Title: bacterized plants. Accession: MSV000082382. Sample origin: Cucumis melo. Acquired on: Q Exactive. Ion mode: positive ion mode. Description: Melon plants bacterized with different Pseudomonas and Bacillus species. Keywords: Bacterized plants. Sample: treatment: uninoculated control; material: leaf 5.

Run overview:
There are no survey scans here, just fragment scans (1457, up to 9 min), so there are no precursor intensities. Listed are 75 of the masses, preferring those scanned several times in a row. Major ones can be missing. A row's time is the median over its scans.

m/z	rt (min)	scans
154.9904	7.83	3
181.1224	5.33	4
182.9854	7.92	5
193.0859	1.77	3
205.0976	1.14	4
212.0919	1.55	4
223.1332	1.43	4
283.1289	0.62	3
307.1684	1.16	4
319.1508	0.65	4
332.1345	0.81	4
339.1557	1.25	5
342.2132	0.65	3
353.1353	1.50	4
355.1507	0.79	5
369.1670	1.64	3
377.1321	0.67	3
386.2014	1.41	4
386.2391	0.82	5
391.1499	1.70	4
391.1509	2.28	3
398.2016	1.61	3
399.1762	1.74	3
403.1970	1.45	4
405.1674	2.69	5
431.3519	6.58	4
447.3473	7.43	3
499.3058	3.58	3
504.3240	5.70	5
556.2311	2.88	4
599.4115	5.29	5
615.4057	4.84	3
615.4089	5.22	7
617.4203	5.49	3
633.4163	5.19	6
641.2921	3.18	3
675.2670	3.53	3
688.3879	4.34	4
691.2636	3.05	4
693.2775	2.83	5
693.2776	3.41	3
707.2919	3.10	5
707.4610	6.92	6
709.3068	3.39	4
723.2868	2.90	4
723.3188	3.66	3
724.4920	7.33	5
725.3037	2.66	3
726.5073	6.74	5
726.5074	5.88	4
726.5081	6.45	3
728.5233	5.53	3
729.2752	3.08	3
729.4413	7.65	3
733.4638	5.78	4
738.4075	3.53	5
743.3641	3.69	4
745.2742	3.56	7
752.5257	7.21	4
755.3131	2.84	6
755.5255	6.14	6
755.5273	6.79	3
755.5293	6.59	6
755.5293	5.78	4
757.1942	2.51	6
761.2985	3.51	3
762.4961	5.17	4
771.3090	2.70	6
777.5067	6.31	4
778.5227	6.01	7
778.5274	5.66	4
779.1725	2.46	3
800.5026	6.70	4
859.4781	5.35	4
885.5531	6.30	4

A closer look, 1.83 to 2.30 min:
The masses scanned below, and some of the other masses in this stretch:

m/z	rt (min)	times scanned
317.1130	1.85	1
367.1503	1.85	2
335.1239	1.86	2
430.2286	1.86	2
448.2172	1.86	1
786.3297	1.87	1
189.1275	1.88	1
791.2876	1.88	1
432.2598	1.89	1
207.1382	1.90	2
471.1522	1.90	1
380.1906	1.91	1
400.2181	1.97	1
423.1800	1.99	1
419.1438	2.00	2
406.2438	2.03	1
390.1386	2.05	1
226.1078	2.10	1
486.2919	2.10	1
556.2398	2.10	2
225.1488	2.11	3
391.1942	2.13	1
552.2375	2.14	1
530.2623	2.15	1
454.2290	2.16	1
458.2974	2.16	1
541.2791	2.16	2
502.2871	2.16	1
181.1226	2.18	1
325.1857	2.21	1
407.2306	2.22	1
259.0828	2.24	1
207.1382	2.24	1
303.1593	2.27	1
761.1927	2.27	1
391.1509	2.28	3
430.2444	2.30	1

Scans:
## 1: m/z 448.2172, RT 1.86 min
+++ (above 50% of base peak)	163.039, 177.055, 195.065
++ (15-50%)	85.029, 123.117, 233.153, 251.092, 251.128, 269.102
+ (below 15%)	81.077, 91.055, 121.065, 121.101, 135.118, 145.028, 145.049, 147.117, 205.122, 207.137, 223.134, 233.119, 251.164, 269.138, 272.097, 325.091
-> By mass alone: 123.117 C9H15+, 91.055 C7H7+, 85.029 C4H5O2+.

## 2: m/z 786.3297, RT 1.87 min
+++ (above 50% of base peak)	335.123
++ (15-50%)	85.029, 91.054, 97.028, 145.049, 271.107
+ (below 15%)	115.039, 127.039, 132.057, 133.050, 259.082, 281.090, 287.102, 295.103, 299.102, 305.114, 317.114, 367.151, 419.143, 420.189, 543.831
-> By mass alone: 127.039 C6H7O3+, 115.039 C5H7O3+, 97.028 C5H5O2+, 91.054 C7H7+, 85.029 C4H5O2+. Commonly read as 91.054 (benzyl or tropylium), though other structures fit.

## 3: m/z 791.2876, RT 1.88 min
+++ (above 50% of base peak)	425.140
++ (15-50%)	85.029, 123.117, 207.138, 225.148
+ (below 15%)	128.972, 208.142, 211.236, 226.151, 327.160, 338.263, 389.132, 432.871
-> By mass alone: 123.117 C9H15+, 85.029 C4H5O2+.

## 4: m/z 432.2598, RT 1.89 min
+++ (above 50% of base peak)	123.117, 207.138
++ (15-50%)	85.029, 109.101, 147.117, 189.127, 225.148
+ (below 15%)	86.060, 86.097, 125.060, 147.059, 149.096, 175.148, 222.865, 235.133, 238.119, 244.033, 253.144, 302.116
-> Ion C21H38NO8+, likely [M+NH4]+ of C21H34O8; structure open.
Assigned peaks: m/z 85.029 C4H5O2+; m/z 109.101 C8H13+; m/z 123.117 C9H15+; m/z 125.060 C7H9O2+; m/z 147.117 C11H15+; m/z 149.096 C10H13O+; m/z 175.148 C13H19+; m/z 189.127 C13H17O+; m/z 207.138 C13H19O2+; m/z 225.148 C13H21O3+; m/z 235.133 C14H19O3+; m/z 253.144 C14H21O4+ loss of C7H17NO4

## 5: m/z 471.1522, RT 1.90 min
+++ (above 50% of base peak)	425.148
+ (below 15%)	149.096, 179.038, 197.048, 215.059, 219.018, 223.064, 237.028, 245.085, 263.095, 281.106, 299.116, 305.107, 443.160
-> Formula candidates: C18H31O12S+ 0.61. Under C18H31O12S+: fragments: 443.160 C17H31O11S+, 425.148 C17H29O10S+, 305.107 C13H21O6S+, 299.116 C11H23O7S+, 281.106 C11H21O6S+, 263.095 C11H19O5S+, 245.085 C11H17O4S+, 223.064 C8H15O5S+, 219.018 C4H11O8S+, 215.059 C6H15O6S+, 197.048 C6H13O5S+, 179.038 C6H11O4S+, 149.096 C10H13O+.

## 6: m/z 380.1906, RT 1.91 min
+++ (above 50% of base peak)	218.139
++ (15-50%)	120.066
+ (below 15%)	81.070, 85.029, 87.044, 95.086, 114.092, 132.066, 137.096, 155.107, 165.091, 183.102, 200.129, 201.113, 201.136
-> Formula candidates: C16H30NO9+ 0.43. By mass alone: 155.107 C9H15O2+, 132.066 C5H10NO3+, 120.066 C4H10NO3+, 114.092 C6H12NO+, 87.044 C4H7O2+, 85.029 C4H5O2+.

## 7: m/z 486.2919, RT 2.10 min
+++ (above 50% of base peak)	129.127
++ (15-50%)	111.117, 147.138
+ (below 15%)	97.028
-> Ion C21H44NO11+, likely [M+NH4]+ of C21H40O11; structure open.
Assigned peaks: m/z 97.028 C5H5O2+; m/z 111.117 C8H15+; m/z 129.127 C8H17O+; m/z 147.138 C8H19O2+

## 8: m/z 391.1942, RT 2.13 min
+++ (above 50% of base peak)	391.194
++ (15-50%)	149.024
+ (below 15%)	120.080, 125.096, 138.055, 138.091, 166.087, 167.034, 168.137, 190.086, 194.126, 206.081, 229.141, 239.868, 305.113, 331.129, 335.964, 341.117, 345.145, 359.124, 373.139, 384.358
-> Mass differences fit C6H10O5 to 229.141. By mass alone: 166.087 C9H12NO2+, 138.091 C8H12NO+, 138.055 C7H8NO2+, 120.080 C8H10N+.

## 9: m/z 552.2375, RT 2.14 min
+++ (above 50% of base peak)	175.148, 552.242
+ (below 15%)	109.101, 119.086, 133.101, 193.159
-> Formula candidates: C34H34NO6+ 0.39. By mass alone: 133.101 C10H13+, 119.086 C9H11+.

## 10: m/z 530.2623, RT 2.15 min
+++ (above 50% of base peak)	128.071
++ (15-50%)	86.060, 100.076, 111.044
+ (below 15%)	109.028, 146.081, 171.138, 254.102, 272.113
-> Tentative composition C26H36N5O7+.
Assigned peaks: m/z 86.060 C4H8NO+; m/z 100.076 C5H10NO+; m/z 109.028 C6H5O2+; m/z 111.044 C6H7O2+; m/z 128.071 C6H10NO2+; m/z 146.081 C6H12NO3+; m/z 171.138 C10H19O2+; m/z 254.102 C12H16NO5+; m/z 272.113 C12H18NO6+

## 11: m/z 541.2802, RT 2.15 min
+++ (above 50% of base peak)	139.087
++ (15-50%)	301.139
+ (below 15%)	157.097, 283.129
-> By mass alone: 157.097 C7H13N2O2+, 139.087 C7H11N2O+.

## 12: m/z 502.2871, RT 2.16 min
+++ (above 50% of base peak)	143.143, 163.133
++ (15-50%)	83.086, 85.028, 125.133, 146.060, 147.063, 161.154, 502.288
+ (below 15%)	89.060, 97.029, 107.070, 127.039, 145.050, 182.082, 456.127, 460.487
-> Tentative composition C21H44NO12+.
Assigned peaks: m/z 83.086 C6H11+; m/z 85.028 C4H5O2+; m/z 89.060 C4H9O2+; m/z 97.029 C5H5O2+; m/z 107.070 C4H11O3+; m/z 125.133 C9H17+; m/z 127.039 C6H7O3+; m/z 143.143 C9H19O+; m/z 145.050 C6H9O4+; m/z 161.154 C9H21O2+; m/z 163.133 C8H19O3+; m/z 182.082 C9H12NO3+; m/z 502.288 C21H44NO12+ precursor

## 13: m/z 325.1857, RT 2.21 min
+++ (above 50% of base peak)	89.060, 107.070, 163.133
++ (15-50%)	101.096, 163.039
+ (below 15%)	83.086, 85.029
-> Likely CCCCOCCOCCOC1OC(CO)C(O)C(O)C1O or a close isomer (C14H28O8, [M+H]+). Class: Organooxygen compounds.
Assigned peaks: m/z 83.086 C6H11+; m/z 85.029 C4H5O2+; m/z 89.060 C4H9O2+; m/z 101.096 C6H13O+; m/z 107.070 C4H11O3+; m/z 163.039 C9H7O3+; m/z 163.133 C8H19O3+ loss of C6H10O5

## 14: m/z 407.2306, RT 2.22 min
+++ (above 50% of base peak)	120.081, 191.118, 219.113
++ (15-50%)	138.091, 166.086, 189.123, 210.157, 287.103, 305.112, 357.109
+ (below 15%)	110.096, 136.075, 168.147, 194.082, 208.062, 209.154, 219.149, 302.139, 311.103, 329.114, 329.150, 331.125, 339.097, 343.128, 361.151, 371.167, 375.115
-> By mass alone: 138.091 C8H12NO+, 120.081 C8H10N+, 110.096 C7H12N+. Commonly read as 120.081 (phenylalanine immonium), though other structures fit.

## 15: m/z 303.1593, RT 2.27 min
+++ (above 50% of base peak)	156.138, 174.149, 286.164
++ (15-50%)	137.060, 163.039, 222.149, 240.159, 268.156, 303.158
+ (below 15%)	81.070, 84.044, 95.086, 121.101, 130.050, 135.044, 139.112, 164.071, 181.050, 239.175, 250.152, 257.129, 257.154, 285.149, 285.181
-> Tentative composition C18H23O4+. Much of the strong signal is not assigned to this ion.

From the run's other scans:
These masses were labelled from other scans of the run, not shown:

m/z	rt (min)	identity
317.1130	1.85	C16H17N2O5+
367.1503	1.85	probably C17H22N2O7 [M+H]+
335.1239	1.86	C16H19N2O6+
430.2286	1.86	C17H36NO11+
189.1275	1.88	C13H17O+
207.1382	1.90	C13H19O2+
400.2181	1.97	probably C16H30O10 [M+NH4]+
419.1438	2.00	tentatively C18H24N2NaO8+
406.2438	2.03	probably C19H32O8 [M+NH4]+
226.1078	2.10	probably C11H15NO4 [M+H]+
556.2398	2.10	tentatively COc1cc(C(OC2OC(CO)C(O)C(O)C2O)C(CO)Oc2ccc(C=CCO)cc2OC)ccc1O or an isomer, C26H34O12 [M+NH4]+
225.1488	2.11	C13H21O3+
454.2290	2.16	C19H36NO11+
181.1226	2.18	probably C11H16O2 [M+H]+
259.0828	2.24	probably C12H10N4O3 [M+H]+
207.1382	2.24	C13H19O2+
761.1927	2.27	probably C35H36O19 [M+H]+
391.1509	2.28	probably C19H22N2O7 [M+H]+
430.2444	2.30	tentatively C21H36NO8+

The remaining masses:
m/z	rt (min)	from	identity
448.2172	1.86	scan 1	unknown
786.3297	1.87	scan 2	unknown
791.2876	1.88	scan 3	unknown
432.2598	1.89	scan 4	probably C21H34O8 [M+NH4]+
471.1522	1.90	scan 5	unknown
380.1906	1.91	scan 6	unknown
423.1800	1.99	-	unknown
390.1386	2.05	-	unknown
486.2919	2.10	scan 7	probably C21H40O11 [M+NH4]+
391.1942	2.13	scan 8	unknown
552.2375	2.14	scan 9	unknown
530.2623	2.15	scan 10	tentatively C26H36N5O7+
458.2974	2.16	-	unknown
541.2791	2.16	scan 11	unknown
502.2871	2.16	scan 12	tentatively C21H44NO12+
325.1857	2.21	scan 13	likely CCCCOCCOCCOC1OC(CO)C(O)C(O)C1O or an isomer, C14H28O8 [M+H]+, usually a lab contaminant
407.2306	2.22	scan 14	unknown
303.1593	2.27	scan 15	tentatively C18H23O4+ (the spectrum may be mixed)